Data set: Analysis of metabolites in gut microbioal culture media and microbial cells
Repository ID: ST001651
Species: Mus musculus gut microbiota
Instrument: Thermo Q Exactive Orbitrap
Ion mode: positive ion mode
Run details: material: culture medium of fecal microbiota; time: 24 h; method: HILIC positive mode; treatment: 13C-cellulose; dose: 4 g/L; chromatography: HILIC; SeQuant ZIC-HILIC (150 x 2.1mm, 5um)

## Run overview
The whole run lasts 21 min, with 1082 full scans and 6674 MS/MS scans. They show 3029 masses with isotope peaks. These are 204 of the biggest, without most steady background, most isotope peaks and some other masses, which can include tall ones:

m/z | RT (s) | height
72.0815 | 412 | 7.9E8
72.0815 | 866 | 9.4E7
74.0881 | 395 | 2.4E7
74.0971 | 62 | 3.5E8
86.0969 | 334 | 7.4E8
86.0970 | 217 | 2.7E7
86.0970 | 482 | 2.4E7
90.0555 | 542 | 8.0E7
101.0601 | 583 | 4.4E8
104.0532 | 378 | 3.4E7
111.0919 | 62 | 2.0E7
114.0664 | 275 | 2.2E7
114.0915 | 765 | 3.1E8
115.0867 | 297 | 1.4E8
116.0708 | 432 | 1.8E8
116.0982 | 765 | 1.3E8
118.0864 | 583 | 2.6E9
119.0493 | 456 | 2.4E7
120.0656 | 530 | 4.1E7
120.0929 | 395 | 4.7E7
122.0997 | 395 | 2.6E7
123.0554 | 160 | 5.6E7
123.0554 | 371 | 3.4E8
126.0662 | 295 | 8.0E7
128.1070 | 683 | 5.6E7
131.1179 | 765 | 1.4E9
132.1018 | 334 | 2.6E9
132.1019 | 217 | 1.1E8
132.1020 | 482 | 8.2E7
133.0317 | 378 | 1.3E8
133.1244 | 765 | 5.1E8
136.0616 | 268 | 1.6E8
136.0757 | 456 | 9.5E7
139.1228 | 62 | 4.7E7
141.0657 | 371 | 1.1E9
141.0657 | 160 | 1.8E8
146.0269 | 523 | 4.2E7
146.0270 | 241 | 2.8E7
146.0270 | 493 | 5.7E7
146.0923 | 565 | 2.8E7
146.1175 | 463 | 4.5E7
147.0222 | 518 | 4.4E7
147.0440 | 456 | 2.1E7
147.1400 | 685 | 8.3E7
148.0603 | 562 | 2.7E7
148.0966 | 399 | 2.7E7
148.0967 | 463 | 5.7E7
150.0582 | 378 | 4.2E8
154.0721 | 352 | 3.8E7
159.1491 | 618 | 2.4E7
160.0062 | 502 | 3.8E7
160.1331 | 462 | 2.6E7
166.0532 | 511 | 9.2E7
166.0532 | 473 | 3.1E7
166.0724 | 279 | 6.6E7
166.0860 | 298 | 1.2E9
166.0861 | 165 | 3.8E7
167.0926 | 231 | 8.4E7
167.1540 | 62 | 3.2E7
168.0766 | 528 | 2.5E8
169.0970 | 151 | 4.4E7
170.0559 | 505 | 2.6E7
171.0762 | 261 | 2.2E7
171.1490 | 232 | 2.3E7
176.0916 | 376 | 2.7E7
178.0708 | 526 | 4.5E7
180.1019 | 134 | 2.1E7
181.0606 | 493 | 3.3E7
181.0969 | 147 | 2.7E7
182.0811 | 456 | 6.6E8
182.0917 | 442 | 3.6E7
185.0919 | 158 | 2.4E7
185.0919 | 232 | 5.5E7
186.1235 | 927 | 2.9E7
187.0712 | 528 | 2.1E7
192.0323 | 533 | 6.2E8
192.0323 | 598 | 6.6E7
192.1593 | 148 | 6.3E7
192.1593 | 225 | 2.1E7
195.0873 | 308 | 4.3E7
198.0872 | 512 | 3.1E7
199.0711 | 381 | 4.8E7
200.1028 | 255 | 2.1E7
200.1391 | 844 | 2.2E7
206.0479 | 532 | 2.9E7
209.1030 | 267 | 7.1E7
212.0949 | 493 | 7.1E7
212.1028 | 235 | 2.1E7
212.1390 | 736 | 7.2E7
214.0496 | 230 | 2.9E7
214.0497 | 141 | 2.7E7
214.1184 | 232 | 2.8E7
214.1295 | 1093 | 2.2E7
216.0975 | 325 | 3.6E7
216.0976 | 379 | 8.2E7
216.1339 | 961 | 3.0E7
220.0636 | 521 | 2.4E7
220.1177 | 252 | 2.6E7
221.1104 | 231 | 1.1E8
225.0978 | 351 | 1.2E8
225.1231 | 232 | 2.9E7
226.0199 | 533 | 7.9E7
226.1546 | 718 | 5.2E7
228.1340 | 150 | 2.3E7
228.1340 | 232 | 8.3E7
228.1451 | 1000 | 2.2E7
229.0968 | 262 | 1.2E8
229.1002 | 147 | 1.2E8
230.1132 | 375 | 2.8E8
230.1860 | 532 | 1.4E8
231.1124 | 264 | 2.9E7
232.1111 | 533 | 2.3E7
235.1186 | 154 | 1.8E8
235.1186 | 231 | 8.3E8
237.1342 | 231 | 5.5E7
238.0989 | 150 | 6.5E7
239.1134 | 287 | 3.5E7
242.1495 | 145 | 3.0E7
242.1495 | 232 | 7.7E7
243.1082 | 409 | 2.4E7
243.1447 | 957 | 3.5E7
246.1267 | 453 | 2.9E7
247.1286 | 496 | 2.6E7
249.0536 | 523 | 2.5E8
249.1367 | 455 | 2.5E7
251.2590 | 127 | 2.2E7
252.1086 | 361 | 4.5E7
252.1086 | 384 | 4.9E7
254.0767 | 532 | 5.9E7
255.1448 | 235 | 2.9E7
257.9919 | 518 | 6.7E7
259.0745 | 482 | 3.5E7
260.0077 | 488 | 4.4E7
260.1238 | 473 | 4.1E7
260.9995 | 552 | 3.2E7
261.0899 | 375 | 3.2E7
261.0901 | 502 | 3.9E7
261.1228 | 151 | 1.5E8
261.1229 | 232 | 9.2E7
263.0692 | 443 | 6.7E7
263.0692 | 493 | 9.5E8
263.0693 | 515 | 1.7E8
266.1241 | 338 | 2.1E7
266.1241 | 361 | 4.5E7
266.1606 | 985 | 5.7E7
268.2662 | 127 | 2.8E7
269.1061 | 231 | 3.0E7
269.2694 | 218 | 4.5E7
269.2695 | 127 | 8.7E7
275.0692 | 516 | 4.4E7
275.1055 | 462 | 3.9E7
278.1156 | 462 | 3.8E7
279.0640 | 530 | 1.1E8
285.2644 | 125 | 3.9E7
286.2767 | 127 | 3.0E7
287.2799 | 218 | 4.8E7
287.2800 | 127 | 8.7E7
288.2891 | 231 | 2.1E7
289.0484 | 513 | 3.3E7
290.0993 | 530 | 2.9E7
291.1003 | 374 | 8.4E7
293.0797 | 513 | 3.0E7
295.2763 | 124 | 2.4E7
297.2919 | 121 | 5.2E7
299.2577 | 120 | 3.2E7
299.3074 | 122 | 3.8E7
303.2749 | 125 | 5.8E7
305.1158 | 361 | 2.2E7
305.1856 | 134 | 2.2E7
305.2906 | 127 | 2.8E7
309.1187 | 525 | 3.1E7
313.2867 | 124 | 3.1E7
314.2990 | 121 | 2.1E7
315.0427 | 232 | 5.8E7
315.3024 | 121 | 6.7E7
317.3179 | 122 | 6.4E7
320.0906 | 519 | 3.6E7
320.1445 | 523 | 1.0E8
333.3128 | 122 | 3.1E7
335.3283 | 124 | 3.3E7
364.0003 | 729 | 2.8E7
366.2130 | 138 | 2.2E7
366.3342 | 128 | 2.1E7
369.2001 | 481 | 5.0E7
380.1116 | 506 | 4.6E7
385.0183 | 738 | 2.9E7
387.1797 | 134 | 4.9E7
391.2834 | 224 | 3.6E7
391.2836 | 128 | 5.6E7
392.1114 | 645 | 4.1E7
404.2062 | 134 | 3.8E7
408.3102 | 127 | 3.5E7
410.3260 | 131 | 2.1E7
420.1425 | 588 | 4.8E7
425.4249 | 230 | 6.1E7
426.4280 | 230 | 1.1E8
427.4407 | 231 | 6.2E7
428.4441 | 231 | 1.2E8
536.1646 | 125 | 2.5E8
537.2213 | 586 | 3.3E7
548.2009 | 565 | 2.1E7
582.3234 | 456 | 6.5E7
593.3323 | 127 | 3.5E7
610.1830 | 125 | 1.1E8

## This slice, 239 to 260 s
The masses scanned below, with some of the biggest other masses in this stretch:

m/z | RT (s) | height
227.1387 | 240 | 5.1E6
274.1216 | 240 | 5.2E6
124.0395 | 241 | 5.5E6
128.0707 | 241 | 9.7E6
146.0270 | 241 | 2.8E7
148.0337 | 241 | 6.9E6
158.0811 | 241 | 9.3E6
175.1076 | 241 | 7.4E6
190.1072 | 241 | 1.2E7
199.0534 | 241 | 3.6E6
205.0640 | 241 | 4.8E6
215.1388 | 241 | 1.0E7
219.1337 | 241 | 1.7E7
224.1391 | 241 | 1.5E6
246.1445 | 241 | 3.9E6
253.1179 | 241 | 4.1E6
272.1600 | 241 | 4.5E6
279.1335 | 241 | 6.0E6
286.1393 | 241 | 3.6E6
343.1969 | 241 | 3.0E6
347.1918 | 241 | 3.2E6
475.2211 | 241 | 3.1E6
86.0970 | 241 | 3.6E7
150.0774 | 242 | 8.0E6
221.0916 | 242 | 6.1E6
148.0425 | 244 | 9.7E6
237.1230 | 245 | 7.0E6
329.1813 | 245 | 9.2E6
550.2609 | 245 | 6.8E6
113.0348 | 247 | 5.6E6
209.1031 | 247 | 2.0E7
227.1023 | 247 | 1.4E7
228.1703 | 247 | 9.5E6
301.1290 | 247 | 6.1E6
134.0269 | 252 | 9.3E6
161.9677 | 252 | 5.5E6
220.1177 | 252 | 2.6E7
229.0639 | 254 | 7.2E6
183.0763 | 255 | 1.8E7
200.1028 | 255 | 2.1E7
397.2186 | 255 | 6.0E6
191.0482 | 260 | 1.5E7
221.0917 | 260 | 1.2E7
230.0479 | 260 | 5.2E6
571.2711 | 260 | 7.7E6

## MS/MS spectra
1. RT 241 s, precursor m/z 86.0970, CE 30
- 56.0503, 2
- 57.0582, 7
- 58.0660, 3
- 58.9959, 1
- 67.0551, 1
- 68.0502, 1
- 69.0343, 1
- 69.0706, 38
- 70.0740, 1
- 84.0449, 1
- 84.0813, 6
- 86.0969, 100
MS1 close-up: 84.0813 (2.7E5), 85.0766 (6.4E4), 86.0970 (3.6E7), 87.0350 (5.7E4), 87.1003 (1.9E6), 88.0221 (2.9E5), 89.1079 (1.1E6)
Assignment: Ion C5H12N+, likely [M+H]+ of C5H11N; structure open.
Fragment ions: 56.0503 = C3H6N+ loss of C2H6 | 58.0660 = C3H8N+ loss of C2H4 | 69.0706 = C5H9+ loss of NH3 | 86.0969 = C5H12N+ precursor

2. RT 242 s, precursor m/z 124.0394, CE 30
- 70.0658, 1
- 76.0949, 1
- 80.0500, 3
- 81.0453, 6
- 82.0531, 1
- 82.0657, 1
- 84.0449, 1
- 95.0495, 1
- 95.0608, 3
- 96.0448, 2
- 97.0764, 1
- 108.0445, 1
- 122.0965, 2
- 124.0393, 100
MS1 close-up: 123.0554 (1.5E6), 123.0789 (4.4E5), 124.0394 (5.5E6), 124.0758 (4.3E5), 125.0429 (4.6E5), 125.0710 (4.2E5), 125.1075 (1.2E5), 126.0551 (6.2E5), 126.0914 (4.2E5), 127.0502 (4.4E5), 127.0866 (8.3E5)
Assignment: Ion C6H6NO2+, likely [M+H]+ of C6H5NO2; structure open.

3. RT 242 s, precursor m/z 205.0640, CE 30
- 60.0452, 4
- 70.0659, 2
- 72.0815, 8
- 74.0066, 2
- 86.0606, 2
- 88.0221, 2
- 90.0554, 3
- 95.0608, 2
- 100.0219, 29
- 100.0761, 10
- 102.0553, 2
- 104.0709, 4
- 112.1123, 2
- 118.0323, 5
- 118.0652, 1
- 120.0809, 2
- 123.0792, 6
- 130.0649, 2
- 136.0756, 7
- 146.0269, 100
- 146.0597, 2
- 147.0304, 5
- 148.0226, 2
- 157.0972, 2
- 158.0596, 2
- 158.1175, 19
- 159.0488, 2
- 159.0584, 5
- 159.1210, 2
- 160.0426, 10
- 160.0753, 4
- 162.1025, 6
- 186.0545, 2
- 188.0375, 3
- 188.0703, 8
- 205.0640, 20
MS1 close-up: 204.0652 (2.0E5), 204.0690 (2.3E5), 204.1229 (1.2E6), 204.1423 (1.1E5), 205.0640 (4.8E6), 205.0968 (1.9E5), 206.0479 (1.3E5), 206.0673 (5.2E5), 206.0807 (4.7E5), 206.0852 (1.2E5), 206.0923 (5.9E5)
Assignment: Ion C7H13N2O3S+, likely [M+H]+ of C7H12N2O3S; structure open. Class: Carboxylic acids and derivatives.
Chance of each structure for C7H12N2O3S [M+H]+: 2-(2-amino-2-oxoethyl)-1,3-thiazinane-4-carboxylic acid, NC(=O)CC1NC(C(=O)O)CCS1 0.10 | something else 0.90
Fragment ions: 60.0452 = C2H6NO+ | 72.0815 = C4H10N+ | 100.0219 = C4H6NS+ | 100.0761 = C5H10NO+ | 104.0709 = C4H10NO2+ | 118.0323 = C4H8NOS+ loss of C3H5NO2 | 146.0269 = C5H8NO2S+ loss of C2H5NO | 159.0584 = C6H11N2OS+ loss of CH2O2 | 160.0426 = C6H10NO2S+ loss of CH3NO | 205.0640 = C7H13N2O3S+ precursor

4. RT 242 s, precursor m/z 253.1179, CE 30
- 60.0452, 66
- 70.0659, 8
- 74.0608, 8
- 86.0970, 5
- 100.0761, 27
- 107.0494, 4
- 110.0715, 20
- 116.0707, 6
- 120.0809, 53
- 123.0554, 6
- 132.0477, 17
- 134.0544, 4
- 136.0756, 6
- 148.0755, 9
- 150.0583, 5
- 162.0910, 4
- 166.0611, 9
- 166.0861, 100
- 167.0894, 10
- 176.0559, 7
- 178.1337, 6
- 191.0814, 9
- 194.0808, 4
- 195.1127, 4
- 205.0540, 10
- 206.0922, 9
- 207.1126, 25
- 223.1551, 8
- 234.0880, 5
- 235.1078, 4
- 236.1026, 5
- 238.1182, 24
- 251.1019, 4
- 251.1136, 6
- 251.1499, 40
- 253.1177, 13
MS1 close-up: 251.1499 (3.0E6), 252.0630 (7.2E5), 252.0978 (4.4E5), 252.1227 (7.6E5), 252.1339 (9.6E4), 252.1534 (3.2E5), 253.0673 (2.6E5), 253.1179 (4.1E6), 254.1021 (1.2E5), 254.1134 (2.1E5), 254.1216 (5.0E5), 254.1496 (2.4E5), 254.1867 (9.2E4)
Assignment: Tentatively Ser-phe, NC(CO)C(=O)NC(Cc1ccccc1)C(=O)O or a related isomer (C12H16N2O4, [M+H]+). Class: Carboxylic acids and derivatives.
Chance of each structure for C12H16N2O4 [M+H]+: Ser-phe, NC(CO)C(=O)NC(Cc1ccccc1)C(=O)O 0.31 | something else 0.69
Fragment ions: 60.0452 = C2H6NO+ | 70.0659 = C4H8N+ | 74.0608 = C3H8NO+ | 86.0970 = C5H12N+ | 100.0761 = C5H10NO+ | 107.0494 = C7H7O+ | 116.0707 = C5H10NO2+ | 120.0809 = C8H10N+ | 123.0554 = C6H7N2O+ | 136.0756 = C8H10NO+ | 148.0755 = C9H10NO+ | 166.0861 = C9H12NO2+ loss of C3H5NO2 | 191.0814 = C10H11N2O2+ loss of C2H6O2 | 195.1127 = C10H15N2O2+ loss of C2H2O2 | 207.1126 = C11H15N2O2+ loss of CH2O2 | 235.1078 = C12H15N2O3+ loss of H2O | 253.1177 = C12H17N2O4+ precursor

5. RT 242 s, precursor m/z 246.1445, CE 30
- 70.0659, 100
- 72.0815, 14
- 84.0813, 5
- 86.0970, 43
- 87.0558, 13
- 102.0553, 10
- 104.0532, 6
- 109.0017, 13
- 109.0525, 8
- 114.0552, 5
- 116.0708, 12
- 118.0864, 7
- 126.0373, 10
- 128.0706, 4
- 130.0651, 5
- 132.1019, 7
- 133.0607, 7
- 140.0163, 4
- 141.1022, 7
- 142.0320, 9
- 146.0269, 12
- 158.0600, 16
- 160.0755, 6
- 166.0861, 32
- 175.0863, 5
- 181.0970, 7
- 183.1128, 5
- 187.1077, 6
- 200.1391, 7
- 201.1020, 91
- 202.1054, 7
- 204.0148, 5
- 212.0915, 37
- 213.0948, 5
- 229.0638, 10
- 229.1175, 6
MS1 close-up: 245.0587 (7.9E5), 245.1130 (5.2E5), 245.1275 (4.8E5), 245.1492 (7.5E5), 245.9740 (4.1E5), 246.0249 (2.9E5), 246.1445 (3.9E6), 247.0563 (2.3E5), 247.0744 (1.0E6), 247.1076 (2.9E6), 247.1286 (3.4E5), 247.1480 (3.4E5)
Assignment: Ion C10H20N3O4+, likely [M+H]+ of C10H19N3O4; structure open. Class: Carboxylic acids and derivatives.
Fragment ions: 70.0659 = C4H8N+ | 72.0815 = C4H10N+ | 84.0813 = C5H10N+ | 86.0970 = C5H12N+ | 87.0558 = C3H7N2O+ | 102.0553 = C4H8NO2+ | 114.0552 = C5H8NO2+ | 116.0708 = C5H10NO2+ | 118.0864 = C5H12NO2+ | 128.0706 = C6H10NO2+ | 130.0651 = C9H8N+ | 132.1019 = C6H14NO2+ | 133.0607 = C4H9N2O3+ | 141.1022 = C7H13N2O+ | 166.0861 = C9H12NO2+ | 175.0863 = C10H11N2O+ | 181.0970 = C9H13N2O2+ | 183.1128 = C9H15N2O2+ loss of CH5NO2 | 187.1077 = C8H15N2O3+ loss of C2H5NO | 200.1391 = C9H18N3O2+ loss of CH2O2 | 229.1175 = C10H17N2O4+ loss of NH3

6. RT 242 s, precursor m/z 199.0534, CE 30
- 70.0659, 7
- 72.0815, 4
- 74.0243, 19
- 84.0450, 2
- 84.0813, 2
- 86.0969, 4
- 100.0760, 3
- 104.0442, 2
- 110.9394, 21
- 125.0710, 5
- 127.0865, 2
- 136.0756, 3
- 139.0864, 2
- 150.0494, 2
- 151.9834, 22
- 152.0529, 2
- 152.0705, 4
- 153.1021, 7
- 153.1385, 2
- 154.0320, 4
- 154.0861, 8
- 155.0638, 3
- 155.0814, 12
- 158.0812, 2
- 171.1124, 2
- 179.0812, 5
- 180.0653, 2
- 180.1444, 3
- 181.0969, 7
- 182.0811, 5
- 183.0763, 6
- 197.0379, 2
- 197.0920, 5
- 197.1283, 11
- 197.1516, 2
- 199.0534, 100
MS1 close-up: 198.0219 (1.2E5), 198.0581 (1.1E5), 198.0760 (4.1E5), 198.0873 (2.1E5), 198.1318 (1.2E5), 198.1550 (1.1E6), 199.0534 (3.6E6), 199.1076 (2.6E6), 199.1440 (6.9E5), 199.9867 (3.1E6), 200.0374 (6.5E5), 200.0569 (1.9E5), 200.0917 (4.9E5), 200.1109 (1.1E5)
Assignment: Ion formula probably C8H11N2O2S+. Another ion of the same compound would help confirm this.

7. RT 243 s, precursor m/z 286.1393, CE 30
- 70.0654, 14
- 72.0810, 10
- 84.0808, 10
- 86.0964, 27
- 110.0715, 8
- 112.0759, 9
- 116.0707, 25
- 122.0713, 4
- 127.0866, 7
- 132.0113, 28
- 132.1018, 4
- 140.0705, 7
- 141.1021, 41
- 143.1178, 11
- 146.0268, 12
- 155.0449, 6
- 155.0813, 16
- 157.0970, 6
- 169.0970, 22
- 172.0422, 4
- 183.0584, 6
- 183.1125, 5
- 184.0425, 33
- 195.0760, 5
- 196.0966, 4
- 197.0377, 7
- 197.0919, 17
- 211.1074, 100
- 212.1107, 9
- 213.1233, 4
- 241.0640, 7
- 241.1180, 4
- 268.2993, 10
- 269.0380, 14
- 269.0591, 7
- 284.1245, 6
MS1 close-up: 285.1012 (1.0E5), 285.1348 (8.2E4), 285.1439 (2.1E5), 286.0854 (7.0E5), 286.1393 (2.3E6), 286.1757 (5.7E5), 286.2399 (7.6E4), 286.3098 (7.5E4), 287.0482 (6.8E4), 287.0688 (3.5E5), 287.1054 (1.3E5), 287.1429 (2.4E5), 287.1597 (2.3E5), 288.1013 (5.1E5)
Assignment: Ion formula probably C12H20N3O5+. Class: Carboxylic acids and derivatives.
Chance of each structure for C12H19N3O5 [M+H]+: CCN1C(=O)N(CCC(=O)NCC(=O)O)C(=O)C1(C)C (in silico) 0.11 | something else 0.89
Fragment ions: 70.0654 = C4H8N+ | 72.0810 = C4H10N+ | 84.0808 = C5H10N+ | 86.0964 = C5H12N+ | 110.0715 = C5H8N3+ | 112.0759 = C6H10NO+ | 116.0707 = C5H10NO2+ | 127.0866 = C6H11N2O+ | 132.1018 = C6H14NO2+ | 140.0705 = C7H10NO2+ | 141.1021 = C7H13N2O+ | 143.1178 = C7H15N2O+ | 155.0449 = C6H7N2O3+ | 155.0813 = C7H11N2O2+ | 157.0970 = C7H13N2O2+ | 169.0970 = C8H13N2O2+ | 183.1125 = C9H15N2O2+ | 195.0760 = C9H11N2O3+ loss of C3H9NO2 | 197.0919 = C9H13N2O3+ loss of C3H7NO2 | 211.1074 = C10H15N2O3+ loss of C2H5NO2 | 213.1233 = C10H17N2O3+ loss of C2H3NO2 | 241.1180 = C11H17N2O4+ loss of CH3NO

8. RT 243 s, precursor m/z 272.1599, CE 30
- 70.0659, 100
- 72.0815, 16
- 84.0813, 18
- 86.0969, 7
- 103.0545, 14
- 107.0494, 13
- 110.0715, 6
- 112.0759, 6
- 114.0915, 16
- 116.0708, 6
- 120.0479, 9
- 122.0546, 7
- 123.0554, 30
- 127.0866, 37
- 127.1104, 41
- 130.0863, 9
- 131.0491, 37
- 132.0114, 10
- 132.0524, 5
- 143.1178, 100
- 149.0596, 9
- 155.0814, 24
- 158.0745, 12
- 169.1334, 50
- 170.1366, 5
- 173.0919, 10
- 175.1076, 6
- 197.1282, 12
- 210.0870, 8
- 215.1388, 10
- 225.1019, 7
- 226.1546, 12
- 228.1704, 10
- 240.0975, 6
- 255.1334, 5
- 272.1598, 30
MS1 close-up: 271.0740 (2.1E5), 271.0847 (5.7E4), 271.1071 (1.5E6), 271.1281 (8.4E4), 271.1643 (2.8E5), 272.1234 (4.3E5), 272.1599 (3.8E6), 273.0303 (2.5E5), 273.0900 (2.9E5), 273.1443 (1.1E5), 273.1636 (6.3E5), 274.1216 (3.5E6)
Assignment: Composition C12H22N3O4+; not identified further.
Fragment ions: 70.0659 = C4H8N+ | 72.0815 = C4H10N+ | 84.0813 = C5H10N+ | 86.0969 = C5H12N+ | 103.0545 = C8H7+ | 107.0494 = C7H7O+ | 110.0715 = C5H8N3+ | 112.0759 = C6H10NO+ | 114.0915 = C6H12NO+ | 116.0708 = C5H10NO2+ | 123.0554 = C6H7N2O+ | 127.0866 = C6H11N2O+ | 130.0863 = C6H12NO2+ | 131.0491 = C9H7O+ | 143.1178 = C7H15N2O+ | 149.0596 = C9H9O2+ | 155.0814 = C7H11N2O2+ | 169.1334 = C9H17N2O+ | 173.0919 = C7H13N2O3+ loss of C5H9NO | 175.1076 = C7H15N2O3+ loss of C5H7NO | 197.1282 = C10H17N2O2+ loss of C2H5NO2 | 210.0870 = C9H12N3O3+ | 215.1388 = C10H19N2O3+ loss of C2H3NO | 226.1546 = C11H20N3O2+ loss of CH2O2 | 228.1704 = C11H22N3O2+ loss of CO2 | 255.1334 = C12H19N2O4+ loss of NH3 | 272.1598 = C12H22N3O4+ precursor

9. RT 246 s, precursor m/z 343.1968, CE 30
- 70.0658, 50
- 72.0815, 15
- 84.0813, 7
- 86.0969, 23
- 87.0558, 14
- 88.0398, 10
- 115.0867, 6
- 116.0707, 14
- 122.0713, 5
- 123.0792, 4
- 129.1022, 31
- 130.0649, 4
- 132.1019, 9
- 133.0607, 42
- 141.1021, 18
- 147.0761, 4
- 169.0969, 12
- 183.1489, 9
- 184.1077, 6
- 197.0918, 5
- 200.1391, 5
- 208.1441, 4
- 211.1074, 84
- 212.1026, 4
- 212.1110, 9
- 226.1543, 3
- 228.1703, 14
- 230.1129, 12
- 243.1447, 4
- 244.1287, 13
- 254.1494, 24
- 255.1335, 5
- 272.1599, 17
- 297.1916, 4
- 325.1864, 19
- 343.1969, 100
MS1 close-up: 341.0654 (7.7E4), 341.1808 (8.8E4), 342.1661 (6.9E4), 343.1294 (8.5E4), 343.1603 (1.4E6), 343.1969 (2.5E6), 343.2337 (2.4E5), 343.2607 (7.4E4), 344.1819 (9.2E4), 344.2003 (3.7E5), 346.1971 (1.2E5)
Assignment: Ion C15H27N4O5+, likely [M+H]+ of C15H26N4O5; structure open.
Fragment ions: 70.0658 = C4H8N+ | 72.0815 = C4H10N+ | 84.0813 = C5H10N+ | 86.0969 = C5H12N+ | 87.0558 = C3H7N2O+ | 88.0398 = C3H6NO2+ | 115.0867 = C5H11N2O+ | 116.0707 = C5H10NO2+ | 122.0713 = C6H8N3+ | 129.1022 = C6H13N2O+ | 130.0649 = C9H8N+ | 132.1019 = C6H14NO2+ | 133.0607 = C4H9N2O3+ | 141.1021 = C7H13N2O+ | 147.0761 = C5H11N2O3+ | 169.0969 = C8H13N2O2+ | 183.1489 = C10H19N2O+ | 184.1077 = C8H14N3O2+ | 197.0918 = C9H13N2O3+ | 200.1391 = C9H18N3O2+ | 208.1441 = C11H18N3O+ | 211.1074 = C10H15N2O3+ | 212.1026 = C9H14N3O3+ | 226.1543 = C11H20N3O2+ | 228.1703 = C11H22N3O2+ | 230.1129 = C9H16N3O4+ | 243.1447 = C10H19N4O3+ | 244.1287 = C10H18N3O4+ loss of C5H9NO | 254.1494 = C12H20N3O3+ loss of C3H7NO2 | 255.1335 = C12H19N2O4+ loss of C3H8N2O | 272.1599 = C12H22N3O4+ loss of C3H5NO | 297.1916 = C14H25N4O3+ loss of CH2O2 | 325.1864 = C15H25N4O4+ loss of H2O | 343.1969 = C15H27N4O5+ precursor

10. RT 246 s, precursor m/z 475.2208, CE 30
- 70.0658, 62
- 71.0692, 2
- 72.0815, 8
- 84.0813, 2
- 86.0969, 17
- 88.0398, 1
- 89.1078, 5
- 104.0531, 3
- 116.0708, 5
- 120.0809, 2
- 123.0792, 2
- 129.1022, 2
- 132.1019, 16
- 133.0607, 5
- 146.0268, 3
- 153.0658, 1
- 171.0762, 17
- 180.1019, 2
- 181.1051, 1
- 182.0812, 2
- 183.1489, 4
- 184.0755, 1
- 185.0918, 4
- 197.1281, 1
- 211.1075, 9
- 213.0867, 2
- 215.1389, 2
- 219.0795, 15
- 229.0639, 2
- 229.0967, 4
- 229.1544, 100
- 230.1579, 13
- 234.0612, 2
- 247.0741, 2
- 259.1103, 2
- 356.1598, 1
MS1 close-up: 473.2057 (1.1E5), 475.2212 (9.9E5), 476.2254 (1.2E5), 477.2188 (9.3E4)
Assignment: Composition C20H35N4O7S+; not identified further.
Fragment ions: 70.0658 = C4H8N+ | 72.0815 = C4H10N+ | 86.0969 = C5H12N+ | 89.1078 = C4H13N2+ | 116.0708 = C5H10NO2+ | 132.1019 = C6H14NO2+ | 133.0607 = C4H9N2O3+ | 171.0762 = C7H11N2O3+ | 183.1489 = C10H19N2O+ | 211.1075 = C10H15N2O3+ | 229.1544 = C11H21N2O3+

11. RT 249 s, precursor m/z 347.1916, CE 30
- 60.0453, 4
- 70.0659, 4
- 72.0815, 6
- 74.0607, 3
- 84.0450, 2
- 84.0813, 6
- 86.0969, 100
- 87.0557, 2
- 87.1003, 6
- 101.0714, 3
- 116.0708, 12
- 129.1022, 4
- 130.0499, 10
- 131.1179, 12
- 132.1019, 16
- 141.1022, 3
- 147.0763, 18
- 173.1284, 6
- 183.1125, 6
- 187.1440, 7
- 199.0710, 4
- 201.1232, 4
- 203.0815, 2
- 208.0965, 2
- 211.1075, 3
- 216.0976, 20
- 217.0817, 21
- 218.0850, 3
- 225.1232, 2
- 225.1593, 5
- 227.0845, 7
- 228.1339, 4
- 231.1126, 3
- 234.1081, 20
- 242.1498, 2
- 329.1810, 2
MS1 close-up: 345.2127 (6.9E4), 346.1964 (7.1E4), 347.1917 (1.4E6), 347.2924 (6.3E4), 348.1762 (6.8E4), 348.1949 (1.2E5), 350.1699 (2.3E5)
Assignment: Tentatively Ile-Asn-Thr, CCC(C)C(N)C(=O)NC(CC(N)=O)C(=O)NC(C(=O)O)C(C)O or a related isomer (C14H26N4O6, [M+H]+). Class: Polypeptides.
Chance of each structure for C14H26N4O6 [M+H]+: Ile-Asn-Thr, CCC(C)C(N)C(=O)NC(CC(N)=O)C(=O)NC(C(=O)O)C(C)O 0.42 | Leu-Asn-Thr, CC(C)CC(N)C(=O)NC(CC(N)=O)C(=O)NC(C(=O)O)C(C)O 0.07 | something else 0.51
Fragment ions: 70.0659 = C4H8N+ | 72.0815 = C4H10N+ | 84.0813 = C5H10N+ | 86.0969 = C5H12N+ | 116.0708 = C5H10NO2+ | 130.0499 = C5H8NO3+ | 131.1179 = C6H15N2O+ | 132.1019 = C6H14NO2+ | 147.0763 = C5H11N2O3+ | 173.1284 = C8H17N2O2+ | 183.1125 = C9H15N2O2+ | 187.1440 = C9H19N2O2+ | 216.0976 = C8H14N3O4+ | 217.0817 = C8H13N2O5+ | 225.1593 = C12H21N2O2+ | 234.1081 = C8H16N3O5+

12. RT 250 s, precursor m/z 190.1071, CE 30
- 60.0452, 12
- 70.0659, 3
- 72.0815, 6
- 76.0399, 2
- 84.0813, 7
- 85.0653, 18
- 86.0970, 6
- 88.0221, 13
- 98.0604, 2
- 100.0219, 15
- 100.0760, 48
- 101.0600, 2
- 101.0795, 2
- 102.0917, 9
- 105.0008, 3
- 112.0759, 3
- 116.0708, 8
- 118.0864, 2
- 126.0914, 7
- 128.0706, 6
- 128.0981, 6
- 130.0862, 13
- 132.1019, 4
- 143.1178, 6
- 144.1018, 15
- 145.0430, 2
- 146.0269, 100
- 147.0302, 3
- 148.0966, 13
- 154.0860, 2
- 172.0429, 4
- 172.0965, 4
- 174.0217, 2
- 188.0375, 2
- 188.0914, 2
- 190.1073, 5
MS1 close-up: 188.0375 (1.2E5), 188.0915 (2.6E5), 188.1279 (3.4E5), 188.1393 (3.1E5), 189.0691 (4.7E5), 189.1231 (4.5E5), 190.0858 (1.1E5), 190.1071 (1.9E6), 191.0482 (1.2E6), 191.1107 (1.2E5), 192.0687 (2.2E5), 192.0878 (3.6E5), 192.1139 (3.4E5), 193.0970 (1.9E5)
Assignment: Composition C8H16NO4+; not identified further. Much of the strong signal is not assigned to this ion.

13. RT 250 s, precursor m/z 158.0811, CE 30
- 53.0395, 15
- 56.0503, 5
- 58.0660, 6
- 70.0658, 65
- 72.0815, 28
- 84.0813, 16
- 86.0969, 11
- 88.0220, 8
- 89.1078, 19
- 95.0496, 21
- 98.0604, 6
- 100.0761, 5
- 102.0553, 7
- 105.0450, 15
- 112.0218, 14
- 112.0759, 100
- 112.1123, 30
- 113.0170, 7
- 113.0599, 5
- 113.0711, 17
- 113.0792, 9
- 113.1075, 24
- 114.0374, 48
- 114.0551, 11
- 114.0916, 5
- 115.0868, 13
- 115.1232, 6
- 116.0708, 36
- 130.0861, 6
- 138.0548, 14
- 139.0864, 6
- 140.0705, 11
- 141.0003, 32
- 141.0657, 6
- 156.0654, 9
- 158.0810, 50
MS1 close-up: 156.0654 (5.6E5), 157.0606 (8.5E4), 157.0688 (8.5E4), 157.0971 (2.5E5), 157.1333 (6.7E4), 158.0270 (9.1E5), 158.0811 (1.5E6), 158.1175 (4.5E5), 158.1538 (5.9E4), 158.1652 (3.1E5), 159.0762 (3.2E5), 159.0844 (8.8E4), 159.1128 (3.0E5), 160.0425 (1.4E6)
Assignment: [M+H]+ of C7H11NO3; best candidate, uncertain: N-acetylproline, CC(=O)N1CCCC1C(=O)O. Class: Carboxylic acids and derivatives. The spectrum may be mixed.
Chance of each structure for C7H11NO3 [M+H]+: N-acetylproline, CC(=O)N1CCCC1C(=O)O 0.57 | something else 0.43
Fragment ions: 53.0395 = C4H5+ | 56.0503 = C3H6N+ | 58.0660 = C3H8N+ | 70.0658 = C4H8N+ loss of C3H4O3 | 72.0815 = C4H10N+ loss of C3H2O3 | 84.0813 = C5H10N+ loss of C2H2O3 | 86.0969 = C5H12N+ loss of C2O3 | 95.0496 = C6H7O+ loss of CH5NO2 | 98.0604 = C5H8NO+ loss of C2H4O2 | 100.0761 = C5H10NO+ loss of C2H2O2 | 102.0553 = C4H8NO2+ loss of C3H4O | 112.0759 = C6H10NO+ loss of CH2O2 | 113.0599 = C6H9O2+ loss of CH3NO | 114.0551 = C5H8NO2+ loss of C2H4O | 114.0916 = C6H12NO+ loss of CO2 | 116.0708 = C5H10NO2+ loss of C2H2O | 130.0861 = C6H12NO2+ loss of CO | 140.0705 = C7H10NO2+ loss of H2O | 158.0810 = C7H12NO3+ precursor

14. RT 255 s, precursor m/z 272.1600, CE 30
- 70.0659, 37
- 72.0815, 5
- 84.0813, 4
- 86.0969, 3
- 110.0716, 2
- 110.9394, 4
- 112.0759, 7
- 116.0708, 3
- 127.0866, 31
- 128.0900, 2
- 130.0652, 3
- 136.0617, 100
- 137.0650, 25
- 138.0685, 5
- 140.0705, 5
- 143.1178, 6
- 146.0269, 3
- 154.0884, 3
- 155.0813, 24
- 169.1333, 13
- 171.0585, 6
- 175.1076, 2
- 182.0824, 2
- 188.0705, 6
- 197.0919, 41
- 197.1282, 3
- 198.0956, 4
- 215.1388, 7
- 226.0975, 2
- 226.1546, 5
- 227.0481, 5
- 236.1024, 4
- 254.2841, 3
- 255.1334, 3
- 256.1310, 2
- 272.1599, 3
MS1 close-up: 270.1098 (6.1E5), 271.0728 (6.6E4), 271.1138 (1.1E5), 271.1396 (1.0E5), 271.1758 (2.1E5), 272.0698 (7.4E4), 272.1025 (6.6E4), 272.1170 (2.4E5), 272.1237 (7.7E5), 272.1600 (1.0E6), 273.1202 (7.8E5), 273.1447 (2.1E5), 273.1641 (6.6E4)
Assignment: Ion C12H22N3O4+, likely [M+H]+ of C12H21N3O4; structure open. This scan alone may not settle the call. The spectrum may be mixed.
Fragment ions: 70.0659 = C4H8N+ | 72.0815 = C4H10N+ | 84.0813 = C5H10N+ | 112.0759 = C6H10NO+ | 127.0866 = C6H11N2O+ | 140.0705 = C7H10NO2+ | 143.1178 = C7H15N2O+ | 155.0813 = C7H11N2O2+ | 169.1333 = C9H17N2O+ | 197.0919 = C9H13N2O3+ loss of C3H9NO | 215.1388 = C10H19N2O3+ loss of C2H3NO | 226.1546 = C11H20N3O2+ loss of CH2O2 | 272.1599 = C12H22N3O4+ precursor

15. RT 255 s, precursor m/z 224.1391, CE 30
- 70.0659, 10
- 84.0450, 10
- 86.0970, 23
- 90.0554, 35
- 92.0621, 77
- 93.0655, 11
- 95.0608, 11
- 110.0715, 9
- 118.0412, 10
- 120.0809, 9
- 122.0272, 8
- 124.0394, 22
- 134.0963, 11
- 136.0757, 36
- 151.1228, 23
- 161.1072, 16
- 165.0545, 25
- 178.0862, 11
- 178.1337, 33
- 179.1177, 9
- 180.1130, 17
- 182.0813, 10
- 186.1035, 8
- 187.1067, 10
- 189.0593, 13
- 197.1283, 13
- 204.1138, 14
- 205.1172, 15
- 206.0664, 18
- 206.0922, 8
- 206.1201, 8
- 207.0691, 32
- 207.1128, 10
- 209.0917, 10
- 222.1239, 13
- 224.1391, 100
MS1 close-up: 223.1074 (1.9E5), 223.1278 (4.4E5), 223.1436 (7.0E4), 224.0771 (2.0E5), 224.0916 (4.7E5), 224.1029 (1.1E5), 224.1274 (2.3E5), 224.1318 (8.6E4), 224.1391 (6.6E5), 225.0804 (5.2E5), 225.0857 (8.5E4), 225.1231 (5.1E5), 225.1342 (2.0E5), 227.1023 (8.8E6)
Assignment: Ion formula probably C11H18N3O2+. The spectrum may be mixed.
Fragment ions: 70.0659 = C4H8N+ | 84.0450 = C4H6NO+ | 86.0970 = C5H12N+ | 90.0554 = C3H8NO2+ | 92.0621 = C7H8+• | 95.0608 = C5H7N2+ | 110.0715 = C5H8N3+ | 118.0412 = C8H6O+• | 120.0809 = C8H10N+ | 124.0394 = C6H6NO2+ | 134.0963 = C9H12N+ loss of C2H6N2O2 | 136.0757 = C8H10NO+ loss of C3H8N2O | 151.1228 = C9H15N2+ loss of C2H3NO2 | 161.1072 = C10H13N2+ loss of CH5NO2 | 178.0862 = C10H12NO2+ loss of CH6N2 | 178.1337 = C10H16N3+ loss of CH2O2 | 179.1177 = C10H15N2O+ loss of CH3NO | 180.1130 = C9H14N3O+ loss of C2H4O | 197.1283 = C10H17N2O2+ loss of HCN | 207.1128 = C11H15N2O2+ loss of NH3 | 224.1391 = C11H18N3O2+ precursor

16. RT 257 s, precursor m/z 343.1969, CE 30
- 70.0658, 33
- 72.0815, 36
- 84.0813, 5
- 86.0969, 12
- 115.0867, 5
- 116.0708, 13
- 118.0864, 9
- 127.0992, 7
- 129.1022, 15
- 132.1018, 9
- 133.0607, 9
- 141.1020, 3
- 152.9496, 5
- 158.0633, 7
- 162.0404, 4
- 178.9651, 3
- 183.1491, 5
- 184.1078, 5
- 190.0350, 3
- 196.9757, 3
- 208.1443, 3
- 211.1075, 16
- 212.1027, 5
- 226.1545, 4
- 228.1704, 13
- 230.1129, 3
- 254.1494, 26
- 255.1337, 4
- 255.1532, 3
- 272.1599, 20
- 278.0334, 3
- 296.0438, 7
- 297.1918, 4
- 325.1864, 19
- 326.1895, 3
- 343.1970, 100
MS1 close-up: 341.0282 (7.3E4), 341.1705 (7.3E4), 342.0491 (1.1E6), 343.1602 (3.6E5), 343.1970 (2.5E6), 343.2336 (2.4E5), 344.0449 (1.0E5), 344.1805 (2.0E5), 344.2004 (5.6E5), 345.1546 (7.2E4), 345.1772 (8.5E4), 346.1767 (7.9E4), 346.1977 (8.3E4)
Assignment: Ion formula probably C15H27N4O5+.
Fragment ions: 70.0658 = C4H8N+ | 72.0815 = C4H10N+ | 84.0813 = C5H10N+ | 86.0969 = C5H12N+ | 115.0867 = C5H11N2O+ | 116.0708 = C5H10NO2+ | 118.0864 = C5H12NO2+ | 129.1022 = C6H13N2O+ | 132.1018 = C6H14NO2+ | 133.0607 = C4H9N2O3+ | 141.1020 = C7H13N2O+ | 162.0404 = C5H8NO5+ | 183.1491 = C10H19N2O+ | 184.1078 = C8H14N3O2+ | 208.1443 = C11H18N3O+ | 211.1075 = C10H15N2O3+ | 212.1027 = C9H14N3O3+ | 226.1545 = C11H20N3O2+ | 228.1704 = C11H22N3O2+ | 230.1129 = C9H16N3O4+ | 254.1494 = C12H20N3O3+ loss of C3H7NO2 | 255.1337 = C12H19N2O4+ loss of C3H8N2O | 272.1599 = C12H22N3O4+ loss of C3H5NO | 297.1918 = C14H25N4O3+ loss of CH2O2 | 325.1864 = C15H25N4O4+ loss of H2O | 343.1970 = C15H27N4O5+ precursor

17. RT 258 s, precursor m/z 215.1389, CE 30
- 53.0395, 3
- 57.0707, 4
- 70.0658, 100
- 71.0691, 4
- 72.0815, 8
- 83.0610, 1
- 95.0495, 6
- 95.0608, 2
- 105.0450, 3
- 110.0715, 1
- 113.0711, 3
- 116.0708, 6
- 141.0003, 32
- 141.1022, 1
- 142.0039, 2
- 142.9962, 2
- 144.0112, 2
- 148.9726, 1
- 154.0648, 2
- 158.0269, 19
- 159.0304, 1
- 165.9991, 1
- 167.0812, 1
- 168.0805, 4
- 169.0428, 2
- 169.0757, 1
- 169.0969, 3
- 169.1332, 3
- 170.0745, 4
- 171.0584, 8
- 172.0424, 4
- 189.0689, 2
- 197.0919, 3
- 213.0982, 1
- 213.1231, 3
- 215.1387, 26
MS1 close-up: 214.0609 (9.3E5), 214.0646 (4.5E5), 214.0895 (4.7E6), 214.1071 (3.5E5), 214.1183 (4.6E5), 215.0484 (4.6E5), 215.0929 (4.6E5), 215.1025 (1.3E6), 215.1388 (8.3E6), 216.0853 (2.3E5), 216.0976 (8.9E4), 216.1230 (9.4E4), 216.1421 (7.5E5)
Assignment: Ion C10H19N2O3+, likely [M+H]+ of C10H18N2O3; structure open. Class: Carboxylic acids and derivatives.
Fragment ions: 70.0658 = C4H8N+ | 72.0815 = C4H10N+ | 95.0495 = C6H7O+ | 116.0708 = C5H10NO2+ loss of C5H9NO | 215.1387 = C10H19N2O3+ precursor

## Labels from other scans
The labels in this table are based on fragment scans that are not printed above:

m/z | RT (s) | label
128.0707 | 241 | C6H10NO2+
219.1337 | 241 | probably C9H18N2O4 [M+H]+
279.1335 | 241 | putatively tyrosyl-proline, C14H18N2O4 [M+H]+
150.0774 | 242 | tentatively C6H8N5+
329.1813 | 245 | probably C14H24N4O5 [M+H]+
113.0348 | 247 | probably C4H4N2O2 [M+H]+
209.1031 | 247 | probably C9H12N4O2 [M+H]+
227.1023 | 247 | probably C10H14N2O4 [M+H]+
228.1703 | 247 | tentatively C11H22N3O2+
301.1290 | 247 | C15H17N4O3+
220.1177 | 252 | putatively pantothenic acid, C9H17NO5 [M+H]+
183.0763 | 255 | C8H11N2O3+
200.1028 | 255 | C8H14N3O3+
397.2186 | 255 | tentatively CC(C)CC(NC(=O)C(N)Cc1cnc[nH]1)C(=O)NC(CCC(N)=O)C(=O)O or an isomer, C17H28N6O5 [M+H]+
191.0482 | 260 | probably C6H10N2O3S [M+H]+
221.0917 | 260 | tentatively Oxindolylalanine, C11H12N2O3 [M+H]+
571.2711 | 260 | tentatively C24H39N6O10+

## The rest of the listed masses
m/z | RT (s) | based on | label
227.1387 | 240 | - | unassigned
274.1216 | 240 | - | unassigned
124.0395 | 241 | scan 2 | probably C6H5NO2 [M+H]+
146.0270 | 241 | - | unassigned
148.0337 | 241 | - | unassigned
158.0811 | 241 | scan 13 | tentatively N-acetylproline, C7H11NO3 [M+H]+ (the spectrum may be mixed)
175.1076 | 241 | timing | probably [M+NH4]+ of the molecule that gives 158.0811 (tentatively N-acetylproline)
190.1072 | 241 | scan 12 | probably C8H16NO4+ (the spectrum may be mixed)
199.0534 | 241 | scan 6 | tentatively C8H11N2O2S+
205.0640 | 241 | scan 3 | probably C7H12N2O3S [M+H]+
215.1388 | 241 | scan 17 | probably C10H18N2O3 [M+H]+
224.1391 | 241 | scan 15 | tentatively C11H18N3O2+ (the spectrum may be mixed)
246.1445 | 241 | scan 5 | probably C10H19N3O4 [M+H]+
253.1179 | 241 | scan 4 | tentatively Ser-phe or an isomer, C12H16N2O4 [M+H]+
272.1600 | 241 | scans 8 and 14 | probably C12H21N3O4 [M+H]+ (the spectrum may be mixed)
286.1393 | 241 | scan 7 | tentatively C12H20N3O5+
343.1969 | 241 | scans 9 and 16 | probably C15H26N4O5 [M+H]+
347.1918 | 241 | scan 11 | tentatively Ile-Asn-Thr or an isomer, C14H26N4O6 [M+H]+
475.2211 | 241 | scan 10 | C20H35N4O7S+
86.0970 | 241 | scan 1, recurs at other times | probably C5H11N [M+H]+ (perhaps background, or a peak's tail)
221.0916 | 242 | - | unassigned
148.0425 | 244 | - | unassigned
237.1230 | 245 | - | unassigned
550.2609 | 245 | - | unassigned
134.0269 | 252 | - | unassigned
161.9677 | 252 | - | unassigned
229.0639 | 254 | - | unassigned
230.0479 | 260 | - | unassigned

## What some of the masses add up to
- At 241 s, 2 masses probably come from one molecule, tentatively N-acetylproline (C7H11NO3): 158.0811 [M+H]+ and 175.1076 [M+NH4]+.